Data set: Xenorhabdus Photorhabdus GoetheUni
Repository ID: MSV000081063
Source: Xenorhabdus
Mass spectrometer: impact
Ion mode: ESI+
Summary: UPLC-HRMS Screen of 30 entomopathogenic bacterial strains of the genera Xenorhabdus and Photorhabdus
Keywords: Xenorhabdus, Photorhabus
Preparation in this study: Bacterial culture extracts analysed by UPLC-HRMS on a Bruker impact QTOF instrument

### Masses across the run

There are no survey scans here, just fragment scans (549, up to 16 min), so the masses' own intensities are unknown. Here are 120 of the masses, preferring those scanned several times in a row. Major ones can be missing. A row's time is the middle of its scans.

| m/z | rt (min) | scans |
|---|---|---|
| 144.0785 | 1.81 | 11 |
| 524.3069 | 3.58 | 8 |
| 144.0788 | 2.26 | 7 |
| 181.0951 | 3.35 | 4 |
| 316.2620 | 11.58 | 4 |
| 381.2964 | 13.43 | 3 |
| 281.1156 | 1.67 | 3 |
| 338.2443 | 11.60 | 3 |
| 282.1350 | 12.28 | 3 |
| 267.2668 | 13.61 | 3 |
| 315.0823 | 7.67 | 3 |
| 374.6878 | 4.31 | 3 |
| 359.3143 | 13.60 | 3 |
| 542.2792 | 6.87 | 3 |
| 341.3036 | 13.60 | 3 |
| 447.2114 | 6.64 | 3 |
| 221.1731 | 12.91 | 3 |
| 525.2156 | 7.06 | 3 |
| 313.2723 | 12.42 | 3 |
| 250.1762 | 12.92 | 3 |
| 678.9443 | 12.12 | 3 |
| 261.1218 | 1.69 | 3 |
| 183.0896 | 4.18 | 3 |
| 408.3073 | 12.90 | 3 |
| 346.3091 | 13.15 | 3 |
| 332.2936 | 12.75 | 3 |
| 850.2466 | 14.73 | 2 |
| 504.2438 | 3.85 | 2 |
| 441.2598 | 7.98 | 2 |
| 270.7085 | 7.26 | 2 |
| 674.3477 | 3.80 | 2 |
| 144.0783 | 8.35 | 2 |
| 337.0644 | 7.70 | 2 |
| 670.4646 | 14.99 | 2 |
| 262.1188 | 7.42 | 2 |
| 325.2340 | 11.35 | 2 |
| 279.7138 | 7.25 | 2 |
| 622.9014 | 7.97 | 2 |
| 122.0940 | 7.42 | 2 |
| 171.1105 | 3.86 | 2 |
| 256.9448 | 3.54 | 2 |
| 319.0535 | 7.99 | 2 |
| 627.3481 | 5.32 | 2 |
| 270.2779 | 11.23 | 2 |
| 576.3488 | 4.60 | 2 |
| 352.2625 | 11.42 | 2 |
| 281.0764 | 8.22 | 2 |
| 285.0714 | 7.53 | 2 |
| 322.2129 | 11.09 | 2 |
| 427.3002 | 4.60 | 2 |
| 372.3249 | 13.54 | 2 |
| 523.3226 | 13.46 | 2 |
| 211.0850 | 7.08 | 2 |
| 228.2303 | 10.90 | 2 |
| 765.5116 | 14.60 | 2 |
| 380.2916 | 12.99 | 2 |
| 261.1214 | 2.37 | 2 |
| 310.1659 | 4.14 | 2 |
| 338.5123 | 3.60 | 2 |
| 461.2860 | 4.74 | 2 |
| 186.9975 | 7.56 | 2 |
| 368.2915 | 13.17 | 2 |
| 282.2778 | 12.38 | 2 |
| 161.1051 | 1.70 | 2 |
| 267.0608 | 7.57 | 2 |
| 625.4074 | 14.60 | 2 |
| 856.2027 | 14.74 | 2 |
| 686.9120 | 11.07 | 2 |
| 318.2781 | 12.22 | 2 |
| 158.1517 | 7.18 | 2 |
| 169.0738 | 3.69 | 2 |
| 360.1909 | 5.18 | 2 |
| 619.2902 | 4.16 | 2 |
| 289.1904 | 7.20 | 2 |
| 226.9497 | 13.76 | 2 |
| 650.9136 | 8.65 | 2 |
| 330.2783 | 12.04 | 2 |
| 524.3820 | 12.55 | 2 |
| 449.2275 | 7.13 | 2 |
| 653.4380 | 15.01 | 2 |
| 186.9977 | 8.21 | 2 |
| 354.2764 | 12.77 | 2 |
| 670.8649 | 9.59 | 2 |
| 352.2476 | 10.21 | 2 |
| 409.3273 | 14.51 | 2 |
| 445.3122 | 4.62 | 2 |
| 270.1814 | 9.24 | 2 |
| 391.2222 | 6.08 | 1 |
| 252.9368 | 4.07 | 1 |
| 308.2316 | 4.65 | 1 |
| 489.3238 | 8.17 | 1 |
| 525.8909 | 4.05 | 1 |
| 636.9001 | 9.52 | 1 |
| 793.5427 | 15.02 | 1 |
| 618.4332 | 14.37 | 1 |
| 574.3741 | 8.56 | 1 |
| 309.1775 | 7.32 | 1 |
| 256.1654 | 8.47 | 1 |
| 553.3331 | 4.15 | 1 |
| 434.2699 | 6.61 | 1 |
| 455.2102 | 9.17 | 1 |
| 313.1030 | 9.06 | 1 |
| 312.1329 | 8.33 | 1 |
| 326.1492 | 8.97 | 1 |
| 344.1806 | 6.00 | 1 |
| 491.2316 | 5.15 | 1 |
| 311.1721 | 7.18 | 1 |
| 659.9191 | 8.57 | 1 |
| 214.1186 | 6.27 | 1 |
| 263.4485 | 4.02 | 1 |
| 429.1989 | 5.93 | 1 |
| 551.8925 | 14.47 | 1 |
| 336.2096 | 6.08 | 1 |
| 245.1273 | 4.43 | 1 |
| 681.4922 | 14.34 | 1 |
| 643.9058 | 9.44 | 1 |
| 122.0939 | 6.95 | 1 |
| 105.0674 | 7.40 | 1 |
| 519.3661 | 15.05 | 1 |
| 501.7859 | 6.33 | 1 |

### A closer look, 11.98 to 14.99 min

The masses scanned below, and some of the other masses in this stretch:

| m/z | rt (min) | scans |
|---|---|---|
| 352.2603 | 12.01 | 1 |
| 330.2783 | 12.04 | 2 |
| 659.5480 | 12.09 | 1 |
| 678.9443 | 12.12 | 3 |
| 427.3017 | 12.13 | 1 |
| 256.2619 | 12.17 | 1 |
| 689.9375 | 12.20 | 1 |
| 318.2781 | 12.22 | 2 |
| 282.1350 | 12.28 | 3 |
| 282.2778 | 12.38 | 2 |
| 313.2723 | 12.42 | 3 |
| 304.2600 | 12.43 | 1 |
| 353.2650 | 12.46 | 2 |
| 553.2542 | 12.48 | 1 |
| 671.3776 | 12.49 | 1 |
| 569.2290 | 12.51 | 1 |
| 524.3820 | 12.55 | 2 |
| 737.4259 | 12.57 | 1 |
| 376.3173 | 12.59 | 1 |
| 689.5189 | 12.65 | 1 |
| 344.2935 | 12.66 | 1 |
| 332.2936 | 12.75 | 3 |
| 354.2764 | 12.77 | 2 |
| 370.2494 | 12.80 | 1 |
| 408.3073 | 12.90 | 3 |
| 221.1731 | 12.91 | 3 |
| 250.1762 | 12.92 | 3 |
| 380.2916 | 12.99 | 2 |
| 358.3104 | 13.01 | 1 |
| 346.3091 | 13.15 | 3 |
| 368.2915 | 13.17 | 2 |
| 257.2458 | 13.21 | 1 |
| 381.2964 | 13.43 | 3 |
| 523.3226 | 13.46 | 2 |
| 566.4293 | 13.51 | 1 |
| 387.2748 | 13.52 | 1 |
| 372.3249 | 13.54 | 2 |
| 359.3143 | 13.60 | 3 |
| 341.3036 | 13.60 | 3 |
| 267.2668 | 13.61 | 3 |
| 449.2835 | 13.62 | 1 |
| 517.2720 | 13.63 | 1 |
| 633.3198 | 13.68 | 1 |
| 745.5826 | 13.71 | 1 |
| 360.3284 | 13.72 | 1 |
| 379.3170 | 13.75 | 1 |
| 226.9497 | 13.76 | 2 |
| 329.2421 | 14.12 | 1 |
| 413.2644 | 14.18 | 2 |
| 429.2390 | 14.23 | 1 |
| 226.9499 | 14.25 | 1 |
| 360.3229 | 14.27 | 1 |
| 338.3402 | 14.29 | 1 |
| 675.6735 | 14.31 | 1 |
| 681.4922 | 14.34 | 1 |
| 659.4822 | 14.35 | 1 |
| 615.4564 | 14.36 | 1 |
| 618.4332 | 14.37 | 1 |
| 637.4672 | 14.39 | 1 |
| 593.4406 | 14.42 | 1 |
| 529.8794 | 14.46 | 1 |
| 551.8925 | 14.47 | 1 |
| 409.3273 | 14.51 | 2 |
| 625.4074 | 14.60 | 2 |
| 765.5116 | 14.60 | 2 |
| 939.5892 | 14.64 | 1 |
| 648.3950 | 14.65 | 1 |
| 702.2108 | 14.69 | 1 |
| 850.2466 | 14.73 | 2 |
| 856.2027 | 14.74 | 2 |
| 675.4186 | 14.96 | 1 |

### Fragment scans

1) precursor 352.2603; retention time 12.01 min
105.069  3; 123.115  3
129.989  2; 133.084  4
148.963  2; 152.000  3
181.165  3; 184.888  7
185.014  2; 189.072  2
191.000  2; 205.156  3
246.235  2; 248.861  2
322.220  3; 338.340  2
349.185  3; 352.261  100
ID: Ion formula C22H35NNaO+; adduct and structure open. Another ion of the same compound would help confirm this.

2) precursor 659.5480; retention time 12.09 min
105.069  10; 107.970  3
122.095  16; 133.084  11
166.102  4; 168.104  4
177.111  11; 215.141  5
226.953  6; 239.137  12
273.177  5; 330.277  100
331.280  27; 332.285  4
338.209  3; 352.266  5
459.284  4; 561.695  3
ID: Ion formula C44H71N2O2+; adduct and structure open. Another ion of the same compound would help confirm this.
Annotated peaks: 330.277: C22H36NO+ | 215.141: C15H19O+ | 122.095: C8H12N+ | 105.069: C8H9+

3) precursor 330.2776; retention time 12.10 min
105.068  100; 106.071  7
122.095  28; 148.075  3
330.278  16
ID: Ion formula C22H36NO+; adduct and structure open.
Annotated peaks: 330.278: C22H36NO+ precursor | 122.095: C8H12N+ | 105.068: C8H9+

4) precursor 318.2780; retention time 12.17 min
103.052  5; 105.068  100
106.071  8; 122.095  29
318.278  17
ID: Ion formula C21H36NO+; adduct and structure open. Likely class: Fatty Acyls.
Annotated peaks: 318.278: C21H36NO+ precursor | 122.095: C8H12N+ | 105.068: C8H9+ | 103.052: C8H7+

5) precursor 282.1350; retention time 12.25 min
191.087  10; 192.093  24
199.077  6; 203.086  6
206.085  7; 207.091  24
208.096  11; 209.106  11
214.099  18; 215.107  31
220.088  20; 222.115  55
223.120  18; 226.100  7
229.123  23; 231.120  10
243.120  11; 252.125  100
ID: Losses from the precursor: CH2O to 252.125, C2H4O2 to 222.115.

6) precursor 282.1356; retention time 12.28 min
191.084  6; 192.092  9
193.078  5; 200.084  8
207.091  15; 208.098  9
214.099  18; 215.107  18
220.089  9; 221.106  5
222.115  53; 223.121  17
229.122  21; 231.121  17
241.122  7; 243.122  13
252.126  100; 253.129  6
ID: Losses from the precursor: CH2O to 252.126, C2H4O2 to 222.115. Formula candidates: C14H21ClN3O+, score 0.15.

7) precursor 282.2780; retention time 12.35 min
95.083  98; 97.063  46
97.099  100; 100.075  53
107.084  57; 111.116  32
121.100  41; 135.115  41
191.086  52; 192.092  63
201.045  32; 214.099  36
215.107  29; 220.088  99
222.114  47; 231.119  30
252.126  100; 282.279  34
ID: Ion formula C18H36NO+; adduct and structure open. A better scan would help confirm this. Some main peaks are unassigned, so the spectrum may be mixed.

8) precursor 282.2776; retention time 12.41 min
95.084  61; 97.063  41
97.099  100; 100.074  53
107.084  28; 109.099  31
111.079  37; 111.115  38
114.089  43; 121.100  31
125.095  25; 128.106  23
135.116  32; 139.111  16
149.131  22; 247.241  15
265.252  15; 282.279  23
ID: Level 3: C18H35NO | [M+H]+ | FA 18:1 amide or isomer. (fatty acid amide).
Annotated peaks: 282.279: C18H36NO+ precursor | 265.252: C18H33O+ (NH3 lost) | 247.241: C18H31+ (H2O + NH3 lost) | 149.131: C11H17+ | 139.111: C9H15O+ | 135.116: C10H15+ | 128.106: C7H14NO+ | 125.095: C8H13O+ | 121.100: C9H13+ | 114.089: C6H12NO+ | 111.115: C8H15+ | 111.079: C7H11O+ | 109.099: C8H13+ | 107.084: C8H11+ | 100.074: C5H10NO+ | 97.099: C7H13+ | 97.063: C6H9O+ | 95.084: C7H11+

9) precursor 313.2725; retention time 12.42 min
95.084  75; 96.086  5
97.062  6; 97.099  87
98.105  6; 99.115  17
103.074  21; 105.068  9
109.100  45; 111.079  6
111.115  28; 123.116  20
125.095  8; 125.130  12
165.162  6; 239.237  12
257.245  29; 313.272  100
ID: Probably MG 16:0, C19H38O4, as [M+H-H2O]+.
Annotated peaks: 313.272: C19H37O3+ precursor | 257.245: C16H33O2+ (C3H4O lost) | 239.237: C16H31O+ (C3H6O2 lost) | 165.162: C12H21+ | 125.130: C9H17+ | 125.095: C8H13O+ | 123.116: C9H15+ | 111.115: C8H15+ | 111.079: C7H11O+ | 109.100: C8H13+ | 105.068: C8H9+ | 103.074: C5H11O2+ | 99.115: C7H15+ | 97.099: C7H13+ | 95.084: C7H11+

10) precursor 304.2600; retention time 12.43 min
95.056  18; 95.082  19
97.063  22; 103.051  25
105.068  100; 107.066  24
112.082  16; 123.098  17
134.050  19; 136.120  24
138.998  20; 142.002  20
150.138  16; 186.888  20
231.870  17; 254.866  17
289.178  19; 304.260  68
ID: Elutes with scan 8, and the two masses fit one molecule, C18H35NO, as [M+H]+ there and [M+Na]+ here. The ion is then C18H35NNaO+.

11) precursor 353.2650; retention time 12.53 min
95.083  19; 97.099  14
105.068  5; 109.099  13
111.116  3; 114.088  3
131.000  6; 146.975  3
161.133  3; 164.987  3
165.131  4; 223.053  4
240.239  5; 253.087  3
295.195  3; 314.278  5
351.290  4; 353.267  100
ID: Tentative composition C19H38NaO4+. Another ion of the same compound would help confirm this.

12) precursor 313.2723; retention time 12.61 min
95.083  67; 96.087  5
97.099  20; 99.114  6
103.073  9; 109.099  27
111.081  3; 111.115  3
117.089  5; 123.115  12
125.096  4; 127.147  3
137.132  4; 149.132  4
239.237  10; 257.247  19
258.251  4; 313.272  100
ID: Probably MG 16:0, C19H38O4, as [M+H-H2O]+.
Annotated peaks: 313.272: C19H37O3+ precursor | 257.247: C16H33O2+ (C3H4O lost) | 239.237: C16H31O+ (C3H6O2 lost) | 149.132: C11H17+ | 137.132: C10H17+ | 127.147: C9H19+ | 125.096: C8H13O+ | 123.115: C9H15+ | 117.089: C6H13O2+ | 111.115: C8H15+ | 111.081: C7H11O+ | 109.099: C8H13+ | 103.073: C5H11O2+ | 99.114: C7H15+ | 97.099: C7H13+ | 95.083: C7H11+

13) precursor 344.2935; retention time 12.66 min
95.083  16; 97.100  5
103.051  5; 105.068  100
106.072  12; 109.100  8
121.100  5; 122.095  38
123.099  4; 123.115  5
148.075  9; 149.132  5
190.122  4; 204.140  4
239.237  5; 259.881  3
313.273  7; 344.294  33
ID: Ion formula C23H38NO+; adduct and structure open.
Annotated peaks: 344.294: C23H38NO+ precursor | 239.237: C16H31O+ | 190.122: C12H16NO+ | 149.132: C11H17+ | 148.075: C9H10NO+ | 123.115: C9H15+ | 122.095: C8H12N+ | 121.100: C9H13+ | 109.100: C8H13+ | 105.068: C8H9+ | 97.100: C7H13+ | 95.083: C7H11+

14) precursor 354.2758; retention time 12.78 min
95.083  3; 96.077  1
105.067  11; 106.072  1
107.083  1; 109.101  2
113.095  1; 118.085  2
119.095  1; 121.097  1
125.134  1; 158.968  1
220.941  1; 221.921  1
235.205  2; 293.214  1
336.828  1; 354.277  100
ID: Tentative composition C24H36NO+. A better scan would help confirm this.
Annotated peaks: 354.277: C24H36NO+ precursor | 235.205: C16H27O+ | 113.095: C7H13O+ | 109.101: C8H13+ | 107.083: C8H11+ | 105.067: C8H9+ | 95.083: C7H11+

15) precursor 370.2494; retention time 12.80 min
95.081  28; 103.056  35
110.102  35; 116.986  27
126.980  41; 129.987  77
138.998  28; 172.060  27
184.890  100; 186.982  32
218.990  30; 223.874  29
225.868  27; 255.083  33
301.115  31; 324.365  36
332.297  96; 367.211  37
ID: Tentative composition C22H37KNO+. Another ion of the same compound would help confirm this.

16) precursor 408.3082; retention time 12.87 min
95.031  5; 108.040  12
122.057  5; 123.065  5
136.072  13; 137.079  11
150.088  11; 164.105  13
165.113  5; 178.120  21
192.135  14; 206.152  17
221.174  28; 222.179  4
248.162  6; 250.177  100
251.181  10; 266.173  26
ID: Formula candidates: C24H42NO4+, score 0.87. If C24H42NO4+: peaks explained: 266.173 C15H24NO3+, 250.177 C15H24NO2+, 248.162 C15H22NO2+, 221.174 C11H25O4+, 206.152 C13H20NO+, 192.135 C12H18NO+, 178.120 C11H16NO+, 164.105 C10H14NO+, 137.079 C5H13O4+, 123.065 C4H11O4+.

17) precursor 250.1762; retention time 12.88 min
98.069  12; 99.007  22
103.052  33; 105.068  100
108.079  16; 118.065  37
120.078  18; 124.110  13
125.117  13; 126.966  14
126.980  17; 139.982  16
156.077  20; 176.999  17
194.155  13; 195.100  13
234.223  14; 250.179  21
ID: Formula candidates: C15H24NO2+, score 0.18.

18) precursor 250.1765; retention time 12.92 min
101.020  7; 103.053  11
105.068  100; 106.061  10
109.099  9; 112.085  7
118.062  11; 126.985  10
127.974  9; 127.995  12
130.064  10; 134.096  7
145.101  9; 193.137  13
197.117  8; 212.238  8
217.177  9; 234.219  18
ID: Formula candidates: C15H24NO2+, score 0.14.

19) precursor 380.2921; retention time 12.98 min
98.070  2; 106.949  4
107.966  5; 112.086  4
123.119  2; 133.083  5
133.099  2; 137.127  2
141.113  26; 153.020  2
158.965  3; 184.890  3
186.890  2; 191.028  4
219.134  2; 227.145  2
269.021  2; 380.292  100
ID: Ion C24H39NNaO+, likely [M+Na]+ of C24H39NO; structure open. Another ion of the same compound would help confirm this.

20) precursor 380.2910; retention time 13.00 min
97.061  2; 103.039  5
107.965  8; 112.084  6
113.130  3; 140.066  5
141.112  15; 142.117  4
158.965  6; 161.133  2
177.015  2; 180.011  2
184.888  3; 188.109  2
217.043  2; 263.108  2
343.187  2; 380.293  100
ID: Ion formula C24H39NNaO+; adduct and structure open. Another ion of the same compound would help confirm this.

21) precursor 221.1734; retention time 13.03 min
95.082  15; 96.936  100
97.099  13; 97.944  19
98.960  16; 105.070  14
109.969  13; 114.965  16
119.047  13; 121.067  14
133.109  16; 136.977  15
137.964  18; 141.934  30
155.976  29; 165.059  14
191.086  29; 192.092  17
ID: Unassigned.

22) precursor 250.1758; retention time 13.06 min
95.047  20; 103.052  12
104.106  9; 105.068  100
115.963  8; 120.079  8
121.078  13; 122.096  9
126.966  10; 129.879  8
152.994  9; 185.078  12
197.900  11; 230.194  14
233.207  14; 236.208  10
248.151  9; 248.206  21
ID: Ion formula C13H25NNaO2+; adduct and structure open. Another ion of the same compound would help confirm this.
Annotated peaks: 122.096: C8H12N+ | 120.079: C8H10N+ | 105.068: C8H9+ | 104.106: C5H14NO+

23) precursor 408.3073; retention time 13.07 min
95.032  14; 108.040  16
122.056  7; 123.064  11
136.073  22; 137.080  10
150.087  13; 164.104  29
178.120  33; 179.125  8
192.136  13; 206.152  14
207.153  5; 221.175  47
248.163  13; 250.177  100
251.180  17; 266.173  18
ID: Formula candidates: C24H42NO4+, score 0.63. If C24H42NO4+: fragment formulas: 266.173 C15H24NO3+, 250.177 C15H24NO2+, 248.163 C15H22NO2+, 206.152 C13H20NO+, 192.136 C12H18NO+, 178.120 C11H16NO+, 164.104 C10H14NO+, 137.080 C5H13O4+, 123.064 C4H11O4+, 95.032 C2H7O4+.

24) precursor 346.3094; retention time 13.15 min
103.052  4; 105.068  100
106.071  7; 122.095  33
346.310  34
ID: Ion C23H40NO+, likely [M+H]+ of C23H39NO; structure open. Likely class: Fatty Acyls.
Annotated peaks: 346.310: C23H40NO+ precursor | 122.095: C8H12N+ | 105.068: C8H9+ | 103.052: C8H7+
Candidates for C23H39NO [M+H]+, with the chance of each: N-(2-phenylethyl)pentadecanamide, CCCCCCCCCCCCCCC(=O)NCCc1ccccc1, p=0.05 | none of these, p=0.95

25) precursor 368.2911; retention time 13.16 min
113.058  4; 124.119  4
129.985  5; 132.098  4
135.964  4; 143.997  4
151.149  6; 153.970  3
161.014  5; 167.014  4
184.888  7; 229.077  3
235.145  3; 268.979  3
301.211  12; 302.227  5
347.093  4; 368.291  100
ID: Comes out with scan 24, and together they fit one molecule, C23H39NO, as [M+H]+ there and [M+Na]+ here. That would make the ion C23H39NNaO+.

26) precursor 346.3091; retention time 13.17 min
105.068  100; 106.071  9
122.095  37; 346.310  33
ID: Ion C23H40NO+, likely [M+H]+ of C23H39NO; structure open. Likely class: Fatty Acyls.
Annotated peaks: 346.310: C23H40NO+ precursor | 122.095: C8H12N+ | 105.068: C8H9+
Candidates for C23H39NO [M+H]+, with the chance of each: N-(2-phenylethyl)pentadecanamide, CCCCCCCCCCCCCCC(=O)NCCc1ccccc1, p=0.05 | none of these, p=0.95

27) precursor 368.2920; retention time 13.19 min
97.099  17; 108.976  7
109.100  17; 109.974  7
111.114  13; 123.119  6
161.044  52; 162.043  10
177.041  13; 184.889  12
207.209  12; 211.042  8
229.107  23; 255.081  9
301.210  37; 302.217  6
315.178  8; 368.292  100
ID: Comes out with scan 24, and together they fit one molecule, C23H39NO, as [M+H]+ there and [M+Na]+ here. That would make the ion C23H39NNaO+.

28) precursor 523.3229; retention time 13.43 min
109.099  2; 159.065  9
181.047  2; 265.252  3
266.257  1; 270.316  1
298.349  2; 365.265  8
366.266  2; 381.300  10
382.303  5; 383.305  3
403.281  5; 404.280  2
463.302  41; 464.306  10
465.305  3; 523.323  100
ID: Tentatively 2,3-diacetyloxypropyl 12-acetyloxyoctadecanoate, CCCCCCC(CCCCCCCCCCC(=O)OCC(COC(C)=O)OC(C)=O)OC(C)=O or a related isomer (C27H48O8, [M+Na]+).
Annotated peaks: 523.323: C27H48NaO8+ precursor | 381.300: C23H41O4+ | 265.252: C18H33O+ | 159.065: C7H11O4+
Candidates for C27H48O8 [M+Na]+, with the chance of each: 2,3-diacetyloxypropyl 12-acetyloxyoctadecanoate, CCCCCCC(CCCCCCCCCCC(=O)OCC(COC(C)=O)OC(C)=O)OC(C)=O, p=0.37 | 1,3-diacetyloxypropan-2-yl 12-acetyloxyoctadecanoate, CCCCCCC(CCCCCCCCCCC(=O)OC(COC(C)=O)COC(C)=O)OC(C)=O, p=0.07 | CCCCCCCC(CCCCCCCCCC(=O)OCC(COC(C)=O)OC(C)=O)OC(C)=O, p=0.06 | 2,3-diacetyloxypropyl 3-acetyloxyoctadecanoate, CCCCCCCCCCCCCCCC(CC(=O)OCC(COC(C)=O)OC(C)=O)OC(C)=O, p=0.03 | none of these, p=0.47

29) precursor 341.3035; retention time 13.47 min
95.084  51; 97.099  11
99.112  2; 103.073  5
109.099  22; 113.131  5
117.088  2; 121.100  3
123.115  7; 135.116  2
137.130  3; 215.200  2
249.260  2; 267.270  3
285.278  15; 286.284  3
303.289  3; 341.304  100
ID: Tentative composition C21H41O3+.
Annotated peaks: 341.304: C21H41O3+ precursor | 303.289: C18H39O3+ (C3H2 lost) | 285.278: C18H37O2+ (C3H4O lost) | 215.200: C13H27O2+ | 137.130: C10H17+ | 135.116: C10H15+ | 123.115: C9H15+ | 121.100: C9H13+ | 113.131: C8H17+ | 109.099: C8H13+ | 103.073: C5H11O2+ | 97.099: C7H13+ | 95.084: C7H11+

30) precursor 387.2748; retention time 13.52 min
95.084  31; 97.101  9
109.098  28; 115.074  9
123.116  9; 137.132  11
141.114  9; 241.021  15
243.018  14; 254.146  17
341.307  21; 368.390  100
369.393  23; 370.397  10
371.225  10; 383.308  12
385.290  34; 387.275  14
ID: By mass alone: 137.132 C10H17+, 123.116 C9H15+, 97.101 C7H13+.

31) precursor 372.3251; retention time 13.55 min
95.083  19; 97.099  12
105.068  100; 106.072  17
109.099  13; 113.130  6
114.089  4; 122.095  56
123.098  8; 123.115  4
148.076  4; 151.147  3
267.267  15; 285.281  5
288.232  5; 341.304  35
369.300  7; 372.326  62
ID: Level 4: C25H41NO | [M+H]+.
Annotated peaks: 372.326: C25H42NO+ precursor | 288.232: C19H30NO+ (C6H12 lost) | 267.267: C18H35O+ | 122.095: C8H12N+ | 113.130: C8H17+ | 109.099: C8H13+ | 105.068: C8H9+ | 97.099: C7H13+ | 95.083: C7H11+

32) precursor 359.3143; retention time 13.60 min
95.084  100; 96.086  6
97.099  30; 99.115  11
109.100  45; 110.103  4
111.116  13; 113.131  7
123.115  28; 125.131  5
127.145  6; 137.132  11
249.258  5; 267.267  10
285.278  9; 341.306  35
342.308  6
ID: [M+H]+ of MG 18:0, C21H42O4.
Annotated peaks: 285.278: C18H37O2+ (C3H6O2 lost) | 267.267: C18H35O+ (C3H8O3 lost) | 249.258: C18H33+ | 137.132: C10H17+ | 125.131: C9H17+ | 123.115: C9H15+ | 113.131: C8H17+ | 111.116: C8H15+ | 109.100: C8H13+ | 99.115: C7H15+ | 97.099: C7H13+ | 95.084: C7H11+

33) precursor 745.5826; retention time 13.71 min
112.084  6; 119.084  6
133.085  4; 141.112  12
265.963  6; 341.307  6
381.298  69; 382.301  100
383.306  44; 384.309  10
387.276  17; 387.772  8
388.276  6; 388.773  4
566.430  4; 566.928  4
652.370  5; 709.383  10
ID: Formula candidates: C41H82N2O7P+, score 0.12.

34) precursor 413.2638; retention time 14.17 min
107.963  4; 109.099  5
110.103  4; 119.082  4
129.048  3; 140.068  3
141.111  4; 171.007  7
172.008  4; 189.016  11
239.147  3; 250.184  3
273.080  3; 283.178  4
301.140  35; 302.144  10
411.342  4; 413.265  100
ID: Tentatively Diisooctyl phthalate, CC(C)CCCCCOC(=O)c1ccccc1C(=O)OCCCCCC(C)C or a related isomer (C24H38O4, [M+Na]+).

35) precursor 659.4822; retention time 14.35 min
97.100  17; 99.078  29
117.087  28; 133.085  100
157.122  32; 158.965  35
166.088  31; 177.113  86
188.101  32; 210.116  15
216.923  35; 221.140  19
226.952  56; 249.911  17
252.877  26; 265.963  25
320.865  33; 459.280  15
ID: By mass alone: 97.100 C7H13+.

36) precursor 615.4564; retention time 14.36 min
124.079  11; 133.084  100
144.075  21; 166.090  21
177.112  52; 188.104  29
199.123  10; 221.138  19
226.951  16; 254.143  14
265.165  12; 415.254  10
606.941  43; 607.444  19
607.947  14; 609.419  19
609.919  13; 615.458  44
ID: Unknown.

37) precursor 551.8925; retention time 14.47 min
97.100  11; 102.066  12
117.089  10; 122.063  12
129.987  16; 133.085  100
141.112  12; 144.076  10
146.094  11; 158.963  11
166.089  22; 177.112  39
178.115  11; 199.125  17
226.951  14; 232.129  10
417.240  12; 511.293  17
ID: By mass alone: 97.100 C7H13+.

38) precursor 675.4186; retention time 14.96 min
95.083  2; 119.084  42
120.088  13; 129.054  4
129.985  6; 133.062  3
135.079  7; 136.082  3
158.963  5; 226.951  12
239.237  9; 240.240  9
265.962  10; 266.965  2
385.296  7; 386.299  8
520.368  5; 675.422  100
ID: Ion C40H60NaO7+, likely [M+Na]+ of C40H60O7; structure open. Another ion of the same compound would help confirm this.
Annotated peaks: 675.422: C40H60NaO7+ precursor | 239.237: C16H31O+ | 135.079: C9H11O+ | 129.054: C6H9O3+

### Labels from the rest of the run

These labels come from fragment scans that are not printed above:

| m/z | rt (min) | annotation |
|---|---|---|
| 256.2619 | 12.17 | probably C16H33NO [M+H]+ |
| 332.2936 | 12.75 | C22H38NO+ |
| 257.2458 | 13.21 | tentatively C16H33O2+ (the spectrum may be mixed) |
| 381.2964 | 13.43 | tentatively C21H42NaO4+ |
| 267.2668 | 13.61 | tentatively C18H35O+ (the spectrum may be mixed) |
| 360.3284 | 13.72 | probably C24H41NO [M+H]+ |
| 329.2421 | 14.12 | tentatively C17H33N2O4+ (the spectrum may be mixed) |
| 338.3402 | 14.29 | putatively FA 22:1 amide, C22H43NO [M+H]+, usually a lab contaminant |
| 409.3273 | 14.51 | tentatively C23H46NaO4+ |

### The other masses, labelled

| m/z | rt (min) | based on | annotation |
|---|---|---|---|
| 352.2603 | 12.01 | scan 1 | probably C22H35NNaO+ |
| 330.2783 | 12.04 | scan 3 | C22H36NO+ |
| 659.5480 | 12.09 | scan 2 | probably C44H71N2O2+ |
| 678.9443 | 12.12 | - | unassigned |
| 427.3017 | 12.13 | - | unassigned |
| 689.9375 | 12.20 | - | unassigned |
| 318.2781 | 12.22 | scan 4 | C21H36NO+ |
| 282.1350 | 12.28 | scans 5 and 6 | unassigned |
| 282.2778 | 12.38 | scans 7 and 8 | tentatively FA 18:1 amide or an isomer, C18H35NO [M+H]+, usually a lab contaminant |
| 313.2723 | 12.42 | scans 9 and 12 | likely MG 16:0, C19H38O4 [M+H-H2O]+ |
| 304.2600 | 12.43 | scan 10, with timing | probably [M+Na]+ of the molecule that gives 282.2778 (tentatively FA 18:1 amide or an isomer), usually a lab contaminant |
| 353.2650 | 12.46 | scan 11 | tentatively C19H38NaO4+ |
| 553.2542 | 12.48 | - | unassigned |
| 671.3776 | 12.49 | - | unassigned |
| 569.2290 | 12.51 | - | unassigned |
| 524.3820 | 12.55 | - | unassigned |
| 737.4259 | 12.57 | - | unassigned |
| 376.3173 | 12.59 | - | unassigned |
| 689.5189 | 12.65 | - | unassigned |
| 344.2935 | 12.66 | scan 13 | C23H38NO+ |
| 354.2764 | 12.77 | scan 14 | tentatively C24H36NO+ |
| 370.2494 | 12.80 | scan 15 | tentatively C22H37KNO+ |
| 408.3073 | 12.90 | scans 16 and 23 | unassigned |
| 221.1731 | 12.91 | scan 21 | unassigned |
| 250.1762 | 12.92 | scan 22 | probably C13H25NNaO2+ |
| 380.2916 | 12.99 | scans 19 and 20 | probably C24H39NO [M+Na]+ |
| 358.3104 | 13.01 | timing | probably [M+H]+ of the molecule that gives 380.2916 (C24H39NO) |
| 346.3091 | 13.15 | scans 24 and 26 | probably C23H39NO [M+H]+ |
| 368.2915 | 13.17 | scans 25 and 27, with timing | probably [M+Na]+ of the molecule that gives 346.3091 (C23H39NO) |
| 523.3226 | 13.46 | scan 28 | tentatively 2,3-diacetyloxypropyl 12-acetyloxyoctadecanoate or an isomer, C27H48O8 [M+Na]+ |
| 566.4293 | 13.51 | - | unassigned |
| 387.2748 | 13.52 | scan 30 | unassigned |
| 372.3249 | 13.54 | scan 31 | probably C25H41NO [M+H]+ |
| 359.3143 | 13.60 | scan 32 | MG 18:0, C21H42O4 [M+H]+ |
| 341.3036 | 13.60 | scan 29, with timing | probably [M+H-H2O]+ of the molecule that gives 359.3143 (MG 18:0) |
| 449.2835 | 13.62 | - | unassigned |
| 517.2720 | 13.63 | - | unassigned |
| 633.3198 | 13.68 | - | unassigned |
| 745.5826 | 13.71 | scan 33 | unassigned |
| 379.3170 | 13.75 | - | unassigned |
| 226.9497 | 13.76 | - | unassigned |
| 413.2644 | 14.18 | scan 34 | tentatively Diisooctyl phthalate or an isomer, C24H38O4 [M+Na]+, usually a lab contaminant |
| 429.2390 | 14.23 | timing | probably [M+K]+ of the molecule that gives 413.2644 (tentatively Diisooctyl phthalate or an isomer), usually a lab contaminant |
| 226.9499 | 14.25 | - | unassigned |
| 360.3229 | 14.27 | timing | probably [M+Na]+ of the molecule that gives 338.3402 (putatively FA 22:1 amide), usually a lab contaminant |
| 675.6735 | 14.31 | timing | probably [2M+H]+ of the molecule that gives 338.3402 (putatively FA 22:1 amide), usually a lab contaminant |
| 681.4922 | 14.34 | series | probably an ethoxylated polymer, one of a series 44.026 Da apart in neutral mass |
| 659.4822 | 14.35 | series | probably an ethoxylated polymer, one of a series 44.026 Da apart in neutral mass |
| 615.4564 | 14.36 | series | probably an ethoxylated polymer, one of a series 44.026 Da apart in neutral mass |
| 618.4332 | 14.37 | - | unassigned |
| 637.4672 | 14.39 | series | probably an ethoxylated polymer, one of a series 44.026 Da apart in neutral mass |
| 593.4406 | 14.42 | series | probably an ethoxylated polymer, one of a series 44.026 Da apart in neutral mass |
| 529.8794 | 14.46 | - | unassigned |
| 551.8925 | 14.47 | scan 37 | unassigned |
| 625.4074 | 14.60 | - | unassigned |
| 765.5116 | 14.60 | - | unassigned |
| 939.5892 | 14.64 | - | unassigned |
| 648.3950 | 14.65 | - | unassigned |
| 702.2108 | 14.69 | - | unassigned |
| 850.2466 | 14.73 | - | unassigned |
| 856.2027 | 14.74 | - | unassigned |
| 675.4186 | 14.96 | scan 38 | probably C40H60O7 [M+Na]+ |

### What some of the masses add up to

- At 12.38 min, 2 masses probably come from one molecule, tentatively FA 18:1 amide or an isomer (C18H35NO), usually a lab contaminant: 282.2778 [M+H]+ and 304.2600 [M+Na]+.
- At 12.99 min, 2 masses probably come from one molecule, C24H39NO: 380.2916 [M+Na]+ and 358.3104 [M+H]+.
- At 13.15 min, 2 masses probably come from one molecule, C23H39NO: 346.3091 [M+H]+ and 368.2915 [M+Na]+.
- At 13.60 min, 2 masses probably come from one molecule, MG 18:0 (C21H42O4): 359.3143 [M+H]+ and 341.3036 [M+H-H2O]+.
- At 14.18 min, 2 masses probably come from one molecule, tentatively Diisooctyl phthalate or an isomer (C24H38O4), usually a lab contaminant: 413.2644 [M+Na]+ and 429.2390 [M+K]+.
- At 14.29 min, 3 masses probably come from one molecule, putatively FA 22:1 amide (C22H43NO), usually a lab contaminant: 338.3402 [M+H]+, 360.3229 [M+Na]+ and 675.6735 [2M+H]+.